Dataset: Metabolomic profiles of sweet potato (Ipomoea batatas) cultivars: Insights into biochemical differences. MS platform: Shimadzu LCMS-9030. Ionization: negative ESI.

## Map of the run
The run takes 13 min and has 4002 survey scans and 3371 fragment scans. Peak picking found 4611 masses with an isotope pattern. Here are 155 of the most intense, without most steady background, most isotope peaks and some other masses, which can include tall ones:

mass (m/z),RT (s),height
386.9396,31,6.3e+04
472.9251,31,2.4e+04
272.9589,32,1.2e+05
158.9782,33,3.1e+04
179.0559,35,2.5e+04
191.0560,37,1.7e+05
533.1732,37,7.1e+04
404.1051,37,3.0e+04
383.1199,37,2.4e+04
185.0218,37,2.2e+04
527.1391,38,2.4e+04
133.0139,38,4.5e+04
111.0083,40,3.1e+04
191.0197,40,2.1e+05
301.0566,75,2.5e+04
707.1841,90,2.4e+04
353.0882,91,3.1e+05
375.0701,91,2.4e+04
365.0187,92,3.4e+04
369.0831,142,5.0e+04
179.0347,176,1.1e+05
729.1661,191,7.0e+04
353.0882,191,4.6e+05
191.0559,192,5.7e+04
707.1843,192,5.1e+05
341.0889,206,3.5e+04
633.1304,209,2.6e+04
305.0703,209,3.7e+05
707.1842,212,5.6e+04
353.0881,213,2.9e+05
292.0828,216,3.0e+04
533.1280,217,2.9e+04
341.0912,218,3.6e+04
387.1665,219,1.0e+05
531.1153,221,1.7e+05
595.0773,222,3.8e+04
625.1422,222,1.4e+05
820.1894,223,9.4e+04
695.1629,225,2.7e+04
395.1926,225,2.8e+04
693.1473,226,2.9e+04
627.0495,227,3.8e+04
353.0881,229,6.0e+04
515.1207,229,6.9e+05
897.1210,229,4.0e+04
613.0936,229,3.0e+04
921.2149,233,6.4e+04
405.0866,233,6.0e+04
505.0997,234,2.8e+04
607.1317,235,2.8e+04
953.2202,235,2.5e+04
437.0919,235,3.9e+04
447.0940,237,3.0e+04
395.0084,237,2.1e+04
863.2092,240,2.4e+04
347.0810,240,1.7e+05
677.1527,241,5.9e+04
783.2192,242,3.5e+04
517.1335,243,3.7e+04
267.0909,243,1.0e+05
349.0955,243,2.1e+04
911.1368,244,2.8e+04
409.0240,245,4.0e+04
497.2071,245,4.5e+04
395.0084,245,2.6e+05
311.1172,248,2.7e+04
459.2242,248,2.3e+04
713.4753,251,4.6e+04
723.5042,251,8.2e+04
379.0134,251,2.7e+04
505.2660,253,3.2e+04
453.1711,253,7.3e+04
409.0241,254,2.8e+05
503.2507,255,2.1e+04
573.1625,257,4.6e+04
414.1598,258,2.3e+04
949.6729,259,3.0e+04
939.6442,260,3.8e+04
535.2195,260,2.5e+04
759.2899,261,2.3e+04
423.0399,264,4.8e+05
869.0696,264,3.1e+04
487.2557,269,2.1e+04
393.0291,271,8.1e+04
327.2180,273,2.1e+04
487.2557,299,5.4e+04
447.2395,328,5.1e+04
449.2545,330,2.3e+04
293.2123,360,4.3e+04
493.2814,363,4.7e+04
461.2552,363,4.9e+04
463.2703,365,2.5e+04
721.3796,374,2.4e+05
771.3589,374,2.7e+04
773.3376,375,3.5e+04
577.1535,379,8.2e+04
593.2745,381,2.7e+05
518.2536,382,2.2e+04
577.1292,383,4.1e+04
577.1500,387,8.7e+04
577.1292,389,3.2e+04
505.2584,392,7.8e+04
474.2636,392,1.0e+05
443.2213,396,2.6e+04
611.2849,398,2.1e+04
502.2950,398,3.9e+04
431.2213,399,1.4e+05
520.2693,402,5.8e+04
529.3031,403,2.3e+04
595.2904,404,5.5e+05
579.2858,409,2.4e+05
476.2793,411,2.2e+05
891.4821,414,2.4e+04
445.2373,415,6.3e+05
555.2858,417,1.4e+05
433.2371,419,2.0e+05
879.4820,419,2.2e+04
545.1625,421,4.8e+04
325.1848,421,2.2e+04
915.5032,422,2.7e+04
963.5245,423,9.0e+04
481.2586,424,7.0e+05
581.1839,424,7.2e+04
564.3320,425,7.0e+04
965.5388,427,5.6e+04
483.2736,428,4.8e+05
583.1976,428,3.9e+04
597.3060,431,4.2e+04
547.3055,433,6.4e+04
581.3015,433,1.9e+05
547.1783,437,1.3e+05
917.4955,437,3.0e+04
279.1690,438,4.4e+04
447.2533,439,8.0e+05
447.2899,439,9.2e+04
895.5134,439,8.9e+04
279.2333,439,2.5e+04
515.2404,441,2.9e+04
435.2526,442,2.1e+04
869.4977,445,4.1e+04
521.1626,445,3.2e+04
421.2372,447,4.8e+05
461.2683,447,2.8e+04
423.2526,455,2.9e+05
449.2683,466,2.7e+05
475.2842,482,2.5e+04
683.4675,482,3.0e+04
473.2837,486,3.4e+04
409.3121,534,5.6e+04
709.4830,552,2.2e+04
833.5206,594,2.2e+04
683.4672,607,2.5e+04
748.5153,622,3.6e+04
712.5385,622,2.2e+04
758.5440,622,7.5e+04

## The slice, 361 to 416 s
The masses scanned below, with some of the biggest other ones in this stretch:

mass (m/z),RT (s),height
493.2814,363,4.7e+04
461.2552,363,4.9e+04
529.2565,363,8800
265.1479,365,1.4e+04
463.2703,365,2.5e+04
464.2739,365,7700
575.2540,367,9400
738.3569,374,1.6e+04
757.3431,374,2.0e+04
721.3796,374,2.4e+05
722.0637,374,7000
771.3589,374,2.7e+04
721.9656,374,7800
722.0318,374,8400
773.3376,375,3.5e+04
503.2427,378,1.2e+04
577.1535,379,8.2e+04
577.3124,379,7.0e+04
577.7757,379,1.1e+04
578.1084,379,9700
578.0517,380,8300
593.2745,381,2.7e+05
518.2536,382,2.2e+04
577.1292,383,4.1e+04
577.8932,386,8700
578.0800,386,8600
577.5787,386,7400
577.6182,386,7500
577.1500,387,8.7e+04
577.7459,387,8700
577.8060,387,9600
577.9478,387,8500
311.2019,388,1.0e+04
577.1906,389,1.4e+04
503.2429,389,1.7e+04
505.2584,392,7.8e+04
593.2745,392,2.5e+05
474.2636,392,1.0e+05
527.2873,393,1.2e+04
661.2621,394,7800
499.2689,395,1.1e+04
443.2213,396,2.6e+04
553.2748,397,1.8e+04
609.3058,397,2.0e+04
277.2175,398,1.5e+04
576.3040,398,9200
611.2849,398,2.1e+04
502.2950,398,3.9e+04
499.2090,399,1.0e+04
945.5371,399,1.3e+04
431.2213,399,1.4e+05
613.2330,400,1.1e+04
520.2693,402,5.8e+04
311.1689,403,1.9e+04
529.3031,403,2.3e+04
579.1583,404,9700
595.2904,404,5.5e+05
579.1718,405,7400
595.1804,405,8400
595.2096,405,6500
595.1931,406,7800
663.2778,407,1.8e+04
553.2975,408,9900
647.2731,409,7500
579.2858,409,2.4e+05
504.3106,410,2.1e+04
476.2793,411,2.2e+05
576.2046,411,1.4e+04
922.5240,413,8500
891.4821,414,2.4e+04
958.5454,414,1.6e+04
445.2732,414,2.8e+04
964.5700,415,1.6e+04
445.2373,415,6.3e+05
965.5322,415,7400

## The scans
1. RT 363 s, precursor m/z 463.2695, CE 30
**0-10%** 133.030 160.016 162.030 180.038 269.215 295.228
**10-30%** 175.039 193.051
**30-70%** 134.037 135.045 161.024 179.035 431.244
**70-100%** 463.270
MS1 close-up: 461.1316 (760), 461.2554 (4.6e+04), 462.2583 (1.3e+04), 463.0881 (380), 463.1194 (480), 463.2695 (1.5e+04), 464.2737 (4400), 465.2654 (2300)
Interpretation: Best ion formula, uncertain: C26H39O7-. A better scan would help confirm this.
Peaks: 463.270 C26H39O7- (precursor); 431.244 C25H35O6-; 295.228 C18H31O3-; 193.051 C10H9O4-; 179.035 C9H7O4-; 161.024 C9H5O3-; 135.045 C8H7O2-; 134.037 C8H6O2-•; 133.030 C8H5O2-

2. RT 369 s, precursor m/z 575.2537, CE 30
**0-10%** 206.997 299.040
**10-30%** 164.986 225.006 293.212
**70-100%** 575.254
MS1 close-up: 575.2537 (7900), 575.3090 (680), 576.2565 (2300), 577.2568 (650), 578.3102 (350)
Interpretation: Tentatively the lipid SQMG 18:4 (C27H44O11S, [M-H]-).
Peaks: 575.254 C27H43O11S- (precursor); 299.040 C12H11O9-; 293.212 C18H29O3-; 225.006 C6H9O7S-; 206.997 C6H7O6S-; 164.986 C4H5O5S-

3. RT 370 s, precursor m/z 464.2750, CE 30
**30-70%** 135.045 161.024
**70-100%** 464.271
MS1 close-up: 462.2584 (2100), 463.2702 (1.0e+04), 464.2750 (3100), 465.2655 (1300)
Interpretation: Best ion formula, uncertain: C26H39O7-. The selected precursor is its M+1 isotope peak.

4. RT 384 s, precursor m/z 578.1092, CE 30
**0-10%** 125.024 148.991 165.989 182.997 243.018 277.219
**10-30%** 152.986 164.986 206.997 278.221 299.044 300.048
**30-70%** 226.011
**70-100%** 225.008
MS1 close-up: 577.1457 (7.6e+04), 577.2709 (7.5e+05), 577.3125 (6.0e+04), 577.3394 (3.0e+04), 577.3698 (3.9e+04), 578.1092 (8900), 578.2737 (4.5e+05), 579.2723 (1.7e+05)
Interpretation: Ranked ion formulas (unconfirmed): C24H24N3O12S- 0.25. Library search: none. The spectrum may be mixed.

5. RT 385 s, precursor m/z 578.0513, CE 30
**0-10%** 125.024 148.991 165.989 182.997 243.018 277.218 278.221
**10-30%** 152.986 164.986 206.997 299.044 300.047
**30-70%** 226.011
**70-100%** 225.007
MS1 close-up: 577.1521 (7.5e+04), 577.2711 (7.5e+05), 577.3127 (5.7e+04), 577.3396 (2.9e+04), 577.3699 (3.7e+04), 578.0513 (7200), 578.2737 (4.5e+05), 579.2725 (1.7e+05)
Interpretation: No confident formula. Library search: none. The spectrum may be mixed.

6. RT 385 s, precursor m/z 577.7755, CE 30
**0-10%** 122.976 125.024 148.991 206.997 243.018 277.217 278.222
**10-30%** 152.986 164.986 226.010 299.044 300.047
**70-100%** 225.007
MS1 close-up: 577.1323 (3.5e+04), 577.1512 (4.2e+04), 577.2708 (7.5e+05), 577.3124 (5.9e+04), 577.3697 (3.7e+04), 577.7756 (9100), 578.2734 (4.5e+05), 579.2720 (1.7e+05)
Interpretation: Likely multiply charged ion. This ion alone may not settle the call. The spectrum may be mixed.

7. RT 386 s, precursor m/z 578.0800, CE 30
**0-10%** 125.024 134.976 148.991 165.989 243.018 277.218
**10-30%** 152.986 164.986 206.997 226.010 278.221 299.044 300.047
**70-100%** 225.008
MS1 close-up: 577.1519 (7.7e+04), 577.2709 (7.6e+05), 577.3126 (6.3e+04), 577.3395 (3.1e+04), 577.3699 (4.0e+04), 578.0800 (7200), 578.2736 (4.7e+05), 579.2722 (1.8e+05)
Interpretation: Ranked ion formulas (unconfirmed): C16H26N3O16P2- 0.74. Top candidate: [M-H]- of C16H27N3O16P2. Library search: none. The spectrum may be mixed.

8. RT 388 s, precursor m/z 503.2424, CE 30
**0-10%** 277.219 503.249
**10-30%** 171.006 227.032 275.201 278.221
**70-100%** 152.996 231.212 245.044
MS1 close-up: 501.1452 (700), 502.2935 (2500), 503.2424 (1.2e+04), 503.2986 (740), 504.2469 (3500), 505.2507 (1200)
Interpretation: LPG 18:4, C24H41O9P, [M-H]-; lysophosphatidylglycerol by its class-specific fragments.
Peaks: 275.201 C18H27O2-; 245.044 C6H14O8P-; 231.212 C17H27-; 227.032 C6H12O7P-; 171.006 C3H8O6P-; 152.996 C3H6O5P-

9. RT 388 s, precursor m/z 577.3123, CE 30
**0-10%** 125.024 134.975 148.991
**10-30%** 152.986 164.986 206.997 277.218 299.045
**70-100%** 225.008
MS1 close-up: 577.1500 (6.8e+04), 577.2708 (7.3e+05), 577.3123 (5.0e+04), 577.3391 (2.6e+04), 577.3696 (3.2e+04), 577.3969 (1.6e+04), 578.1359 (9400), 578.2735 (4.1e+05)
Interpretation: No confident formula. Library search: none. The spectrum may be mixed.

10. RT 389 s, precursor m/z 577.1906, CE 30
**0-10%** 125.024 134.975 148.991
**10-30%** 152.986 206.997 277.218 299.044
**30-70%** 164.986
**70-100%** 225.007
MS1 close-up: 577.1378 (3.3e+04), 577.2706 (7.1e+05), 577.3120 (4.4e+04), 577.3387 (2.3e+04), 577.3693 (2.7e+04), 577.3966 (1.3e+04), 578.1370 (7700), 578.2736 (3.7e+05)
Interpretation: Ranked ion formulas (unconfirmed): C24H37N2O10S2- 0.08. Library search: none. The spectrum may be mixed.

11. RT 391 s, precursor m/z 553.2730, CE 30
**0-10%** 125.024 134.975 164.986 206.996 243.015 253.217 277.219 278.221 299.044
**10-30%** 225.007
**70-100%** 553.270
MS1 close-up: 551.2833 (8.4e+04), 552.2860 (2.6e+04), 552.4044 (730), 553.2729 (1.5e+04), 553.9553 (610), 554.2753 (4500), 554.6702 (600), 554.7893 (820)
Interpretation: Ion formula C25H45O11S-; adduct and structure open. Likely class: Glycerolipids. A better scan would help confirm this.
Peaks: 553.270 C25H45O11S- (precursor); 299.044 C9H15O9S-; 253.217 C16H29O2-; 243.015 C9H7O8-; 225.007 C6H9O7S-; 206.996 C6H7O6S-; 164.986 C4H5O5S-; 134.975 C3H3O4S-; 125.024 C6H5O3-

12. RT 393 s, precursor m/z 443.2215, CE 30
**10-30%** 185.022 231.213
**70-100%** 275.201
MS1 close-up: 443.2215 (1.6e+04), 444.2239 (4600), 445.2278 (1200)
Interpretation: Likely formula C22H37O7P ([M-H]-, ion C22H36O7P-). Likely class: Glycerophospholipids.
Candidates for C22H37O7P [M-H]-, with the chance of each: CCC=CCC=CCC=CCC=CCCCCC(=O)OCC(O)COP(=O)(O)OC (in silico) (0.12); CCC=CCC=CCC=CCC=CCCCCC(=O)OC(CO)COP(=O)(O)OC (in silico) (0.06); other (0.82)
Peaks: 275.201 C18H27O2-; 231.213 C17H27-; 185.022 C4H10O6P-

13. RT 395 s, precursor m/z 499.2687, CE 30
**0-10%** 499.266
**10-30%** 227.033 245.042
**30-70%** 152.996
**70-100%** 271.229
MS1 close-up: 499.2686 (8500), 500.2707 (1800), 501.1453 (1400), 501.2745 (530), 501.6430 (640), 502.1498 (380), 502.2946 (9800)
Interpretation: Best ion formula, uncertain: C22H44O10P-.
Peaks: 499.266 C22H44O10P- (precursor); 271.229 C16H31O3-; 245.042 C6H14O8P-; 152.996 C3H6O5P-

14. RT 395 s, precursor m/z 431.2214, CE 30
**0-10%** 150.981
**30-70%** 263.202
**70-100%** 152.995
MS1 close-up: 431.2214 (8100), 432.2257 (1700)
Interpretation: Probably LPA 18:3, C21H37O7P, as [M-H]-.
Peaks: 263.202 C17H27O2-; 152.995 C3H6O5P-

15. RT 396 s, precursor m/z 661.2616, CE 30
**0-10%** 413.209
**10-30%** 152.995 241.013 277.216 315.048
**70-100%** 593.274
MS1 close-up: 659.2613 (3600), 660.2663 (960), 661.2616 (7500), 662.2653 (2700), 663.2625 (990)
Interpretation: Tentatively the lipid LPI 18:3 (C27H47O12P, [M-H+HCOONa]-). This ion alone may not settle the call.
Peaks: 593.274 C27H46O12P-; 277.216 C18H29O2-

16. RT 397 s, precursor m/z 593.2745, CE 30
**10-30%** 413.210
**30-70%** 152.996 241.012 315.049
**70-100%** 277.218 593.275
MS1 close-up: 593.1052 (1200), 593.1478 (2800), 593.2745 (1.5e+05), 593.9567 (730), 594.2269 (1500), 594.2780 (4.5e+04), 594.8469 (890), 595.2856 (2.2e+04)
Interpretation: Elutes with scan 15, and the two masses fit one molecule, C27H47O12P, as [M-H+HCOONa]- there and [M-H]- here. Level 3: LPI 18:3 | C27H47O12P | [M-H]-.
Peaks: 593.275 C27H46O12P- (precursor); 413.210 C21H34O6P-; 277.218 C18H29O2-; 241.012 C6H10O8P-; 152.996 C3H6O5P-

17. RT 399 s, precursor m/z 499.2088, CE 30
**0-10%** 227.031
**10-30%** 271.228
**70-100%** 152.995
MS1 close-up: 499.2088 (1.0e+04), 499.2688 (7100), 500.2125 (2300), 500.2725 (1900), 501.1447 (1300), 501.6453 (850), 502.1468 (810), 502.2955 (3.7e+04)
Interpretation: Elutes with scan 14, and together they fit one molecule, C21H37O7P, as [M-H]- there and [M-H+HCOONa]- here. Probably LPA 18:3, C21H37O7P, as [M-H+HCOONa]-. This ion alone may not settle the call.
Peaks: 271.228 C16H31O3-

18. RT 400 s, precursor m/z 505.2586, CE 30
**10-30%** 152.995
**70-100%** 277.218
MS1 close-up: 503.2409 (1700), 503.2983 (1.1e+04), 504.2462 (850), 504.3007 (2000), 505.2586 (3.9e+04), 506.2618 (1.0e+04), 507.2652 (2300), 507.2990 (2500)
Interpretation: lysophosphatidylglycerol; LPG 18:3; C24H43O9P; [M-H]-.
Peaks: 277.218 C18H29O2-; 152.995 C3H6O5P-

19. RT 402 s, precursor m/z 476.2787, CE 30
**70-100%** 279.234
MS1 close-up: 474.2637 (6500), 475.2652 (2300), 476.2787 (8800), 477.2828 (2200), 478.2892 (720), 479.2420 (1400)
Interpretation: Likely formula C23H44NO7P ([M-H]-, ion C23H43NO7P-). Likely class: Glycerophospholipids.
Peaks: 279.234 C18H31O2-

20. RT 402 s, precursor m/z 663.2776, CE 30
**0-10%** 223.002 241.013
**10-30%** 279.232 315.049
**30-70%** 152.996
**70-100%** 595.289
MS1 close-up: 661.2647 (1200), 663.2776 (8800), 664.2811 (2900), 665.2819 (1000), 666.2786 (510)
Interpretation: Probably LPI 18:2, C27H49O12P, as [M-H+HCOONa]-. This ion alone may not settle the call.
Peaks: 595.289 C27H48O12P-; 279.232 C18H31O2-

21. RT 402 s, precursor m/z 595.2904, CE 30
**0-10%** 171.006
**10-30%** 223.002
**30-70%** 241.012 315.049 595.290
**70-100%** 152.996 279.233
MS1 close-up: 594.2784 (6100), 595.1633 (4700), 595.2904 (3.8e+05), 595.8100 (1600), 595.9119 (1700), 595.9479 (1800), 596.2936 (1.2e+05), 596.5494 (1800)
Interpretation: Elutes with scan 20, and together they fit one molecule, C27H49O12P, as [M-H+HCOONa]- there and [M-H]- here. [M-H]- of LPI 18:2, C27H49O12P (rule-based lipid annotation).
Peaks: 595.290 C27H48O12P- (precursor); 279.233 C18H31O2-; 241.012 C6H10O8P-; 223.002 C6H8O7P-; 171.006 C3H8O6P-; 152.996 C3H6O5P-

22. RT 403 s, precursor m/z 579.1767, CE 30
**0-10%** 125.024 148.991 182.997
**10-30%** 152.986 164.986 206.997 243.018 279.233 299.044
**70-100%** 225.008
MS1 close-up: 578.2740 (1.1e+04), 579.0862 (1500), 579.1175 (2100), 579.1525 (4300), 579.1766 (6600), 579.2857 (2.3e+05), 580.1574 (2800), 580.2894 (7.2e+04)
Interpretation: Ranked ion formulas (unconfirmed): C24H35O14S- 0.08. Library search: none. The spectrum may be mixed.

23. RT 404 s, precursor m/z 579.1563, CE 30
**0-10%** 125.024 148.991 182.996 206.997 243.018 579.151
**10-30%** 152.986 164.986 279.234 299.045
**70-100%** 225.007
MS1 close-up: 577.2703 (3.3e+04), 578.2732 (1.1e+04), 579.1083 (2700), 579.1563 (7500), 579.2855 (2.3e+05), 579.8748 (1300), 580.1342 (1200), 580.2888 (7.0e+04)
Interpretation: Ranked ion formulas (unconfirmed): C27H31O12S- 0.12. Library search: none. The spectrum may be mixed.

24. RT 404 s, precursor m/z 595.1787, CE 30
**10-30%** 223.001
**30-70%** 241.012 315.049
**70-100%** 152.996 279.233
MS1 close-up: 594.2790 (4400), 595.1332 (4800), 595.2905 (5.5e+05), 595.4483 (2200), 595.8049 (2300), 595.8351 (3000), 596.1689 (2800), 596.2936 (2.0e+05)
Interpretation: Ranked ion formulas (unconfirmed): C24H36O15P- 0.28. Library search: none. The spectrum may be mixed.

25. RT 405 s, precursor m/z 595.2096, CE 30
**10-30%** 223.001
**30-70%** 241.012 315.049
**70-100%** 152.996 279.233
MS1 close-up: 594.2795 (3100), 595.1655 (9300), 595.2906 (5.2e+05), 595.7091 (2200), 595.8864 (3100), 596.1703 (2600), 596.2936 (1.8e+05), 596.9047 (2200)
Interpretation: Ranked ion formulas (unconfirmed): C32H36O9P- 0.14. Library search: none. The spectrum may be mixed.

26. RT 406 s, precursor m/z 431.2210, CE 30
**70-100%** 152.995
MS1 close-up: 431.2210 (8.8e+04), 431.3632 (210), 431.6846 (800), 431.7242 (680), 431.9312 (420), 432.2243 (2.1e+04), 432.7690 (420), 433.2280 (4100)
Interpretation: Likely formula C21H37O7P ([M-H]-, ion C21H36O7P-). Likely class: Glycerophospholipids.
Peaks: 152.995 C3H6O5P-

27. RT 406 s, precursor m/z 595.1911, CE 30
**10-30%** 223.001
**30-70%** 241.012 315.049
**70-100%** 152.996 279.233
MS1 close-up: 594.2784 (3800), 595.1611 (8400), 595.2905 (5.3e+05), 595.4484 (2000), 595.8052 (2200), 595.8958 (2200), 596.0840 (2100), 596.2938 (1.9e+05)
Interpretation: Ranked ion formulas (unconfirmed): C23H36N2O14P- 0.25. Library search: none. The spectrum may be mixed.

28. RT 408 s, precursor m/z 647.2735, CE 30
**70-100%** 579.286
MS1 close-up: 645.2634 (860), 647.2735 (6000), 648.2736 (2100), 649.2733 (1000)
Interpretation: Tentatively the lipid SQMG 18:2 (C27H48O11S, [M-H+HCOONa]-). This ion alone may not settle the call.
Peaks: 579.286 C27H47O11S-

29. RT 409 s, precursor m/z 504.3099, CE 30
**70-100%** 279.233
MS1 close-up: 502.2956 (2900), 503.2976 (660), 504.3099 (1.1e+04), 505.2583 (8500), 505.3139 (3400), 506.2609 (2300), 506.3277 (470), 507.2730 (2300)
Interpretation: Likely formula C25H48NO7P ([M-H]-, ion C25H47NO7P-). Likely class: Glycerophospholipids.
Candidates for C25H48NO7P [M-H]-, with the chance of each: CCCCCC=CCC=CCCCCCCCC(=O)OCC(O)COP(=O)(O)OCCN(C)C (in silico) (0.13); CCCCCC=CCC=CCCCCCCCC(=O)OC(CO)COP(=O)(O)OCCN(C)C (0.13); other (0.74)
Peaks: 279.233 C18H31O2-

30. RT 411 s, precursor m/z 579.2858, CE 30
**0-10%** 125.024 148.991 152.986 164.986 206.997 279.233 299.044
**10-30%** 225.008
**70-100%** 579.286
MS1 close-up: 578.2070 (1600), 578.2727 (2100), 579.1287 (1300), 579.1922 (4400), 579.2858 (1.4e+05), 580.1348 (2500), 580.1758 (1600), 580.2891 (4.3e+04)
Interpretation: Elutes with scan 28, and together they fit one molecule, C27H48O11S, as [M-H+HCOONa]- there and [M-H]- here. Probably SQMG 18:2, C27H48O11S, as [M-H]-.
Peaks: 579.286 C27H47O11S- (precursor); 299.044 C9H15O9S-; 279.233 C18H31O2-; 225.008 C6H9O7S-; 206.997 C6H7O6S-; 164.986 C4H5O5S-; 152.986 C3H5O5S-; 148.991 C4H5O4S-; 125.024 C6H5O3-

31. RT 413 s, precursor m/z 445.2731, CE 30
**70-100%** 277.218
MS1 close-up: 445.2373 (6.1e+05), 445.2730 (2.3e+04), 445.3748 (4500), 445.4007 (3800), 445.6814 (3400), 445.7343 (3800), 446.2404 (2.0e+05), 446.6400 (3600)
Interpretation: Ranked ion formulas (unconfirmed): C23H42O6P- 0.88. Top candidate: [M-H]- of C23H43O6P. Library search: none. The spectrum may be mixed.

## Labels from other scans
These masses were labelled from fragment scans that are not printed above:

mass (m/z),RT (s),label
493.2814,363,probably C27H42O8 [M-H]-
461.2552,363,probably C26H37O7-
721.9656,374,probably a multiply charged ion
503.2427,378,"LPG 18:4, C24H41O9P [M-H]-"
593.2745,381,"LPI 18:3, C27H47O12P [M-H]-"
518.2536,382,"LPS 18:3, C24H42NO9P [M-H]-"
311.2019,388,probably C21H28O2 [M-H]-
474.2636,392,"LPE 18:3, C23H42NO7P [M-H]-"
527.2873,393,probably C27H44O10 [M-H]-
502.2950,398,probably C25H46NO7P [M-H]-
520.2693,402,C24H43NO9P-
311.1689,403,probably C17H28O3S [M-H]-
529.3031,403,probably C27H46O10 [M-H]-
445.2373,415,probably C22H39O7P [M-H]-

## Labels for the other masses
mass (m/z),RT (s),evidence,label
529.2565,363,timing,probably [M+Cl]- of the molecule that gives 493.2814 (C27H42O8)
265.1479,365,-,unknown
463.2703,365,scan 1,tentatively C26H39O7-
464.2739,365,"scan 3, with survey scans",probably an isotope peak of 463.2703
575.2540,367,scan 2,"tentatively SQMG 18:4, C27H44O11S [M-H]-"
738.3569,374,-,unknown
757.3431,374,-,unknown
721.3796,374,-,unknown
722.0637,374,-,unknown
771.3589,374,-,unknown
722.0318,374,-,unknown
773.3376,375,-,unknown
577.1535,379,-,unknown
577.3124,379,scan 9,unknown
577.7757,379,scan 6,probably a multiply charged ion
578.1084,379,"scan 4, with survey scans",probably an isotope peak of 577.7757
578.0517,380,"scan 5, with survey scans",probably an isotope peak of 577.7163
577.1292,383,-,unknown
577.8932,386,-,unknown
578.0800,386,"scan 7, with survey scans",probably an isotope peak of 577.5787
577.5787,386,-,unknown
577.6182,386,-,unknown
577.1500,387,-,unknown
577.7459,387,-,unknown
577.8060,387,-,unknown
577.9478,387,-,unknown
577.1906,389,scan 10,unknown
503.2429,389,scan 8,"LPG 18:4, C24H41O9P [M-H]-"
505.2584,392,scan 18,"LPG 18:3, C24H43O9P [M-H]-"
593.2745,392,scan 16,"LPI 18:3, C27H47O12P [M-H]-"
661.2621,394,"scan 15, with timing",probably [M-H+HCOONa]- of the molecule that gives 593.2745 (LPI 18:3)
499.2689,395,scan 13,tentatively C22H44O10P-
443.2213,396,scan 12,probably C22H37O7P [M-H]-
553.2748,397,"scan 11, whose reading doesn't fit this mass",unknown
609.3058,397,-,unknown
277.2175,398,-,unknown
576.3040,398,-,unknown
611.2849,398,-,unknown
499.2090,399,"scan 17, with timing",probably [M-H+HCOONa]- of the molecule that gives 431.2213 (likely LPA 18:3)
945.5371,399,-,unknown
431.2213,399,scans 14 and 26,"likely LPA 18:3, C21H37O7P [M-H]-"
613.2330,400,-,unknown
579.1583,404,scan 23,unknown
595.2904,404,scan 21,"LPI 18:2, C27H49O12P [M-H]-"
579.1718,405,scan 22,unknown
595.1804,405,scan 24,unknown
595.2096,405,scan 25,unknown
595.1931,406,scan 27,unknown
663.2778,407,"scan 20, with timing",probably [M-H+HCOONa]- of the molecule that gives 595.2904 (LPI 18:2)
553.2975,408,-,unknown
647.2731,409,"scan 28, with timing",probably [M-H+HCOONa]- of the molecule that gives 579.2858 (likely SQMG 18:2)
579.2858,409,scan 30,"likely SQMG 18:2, C27H48O11S [M-H]-"
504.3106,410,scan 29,probably C25H48NO7P [M-H]-
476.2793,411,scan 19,probably C23H44NO7P [M-H]-
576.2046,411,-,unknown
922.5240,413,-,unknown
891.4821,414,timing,probably [2M-H]- of the molecule that gives 445.2373 (C22H39O7P)
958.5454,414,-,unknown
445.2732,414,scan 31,unknown
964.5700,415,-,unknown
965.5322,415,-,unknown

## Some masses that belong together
- At 363 s, 2 masses probably come from one molecule, C27H42O8: 493.2814 [M-H]- and 529.2565 [M+Cl]-.
- At 392 s, 2 masses probably come from one molecule, LPI 18:3 (C27H47O12P): 593.2745 [M-H]- and 661.2621 [M-H+HCOONa]-.
- At 399 s, 2 masses probably come from one molecule, likely LPA 18:3 (C21H37O7P): 431.2213 [M-H]- and 499.2090 [M-H+HCOONa]-.
- At 404 s, 2 masses probably come from one molecule, LPI 18:2 (C27H49O12P): 595.2904 [M-H]- and 663.2778 [M-H+HCOONa]-.
- At 409 s, 2 masses probably come from one molecule, likely SQMG 18:2 (C27H48O11S): 579.2858 [M-H]- and 647.2731 [M-H+HCOONa]-.
- At 415 s, 2 masses probably come from one molecule, C22H39O7P: 445.2373 [M-H]- and 891.4821 [2M-H]-.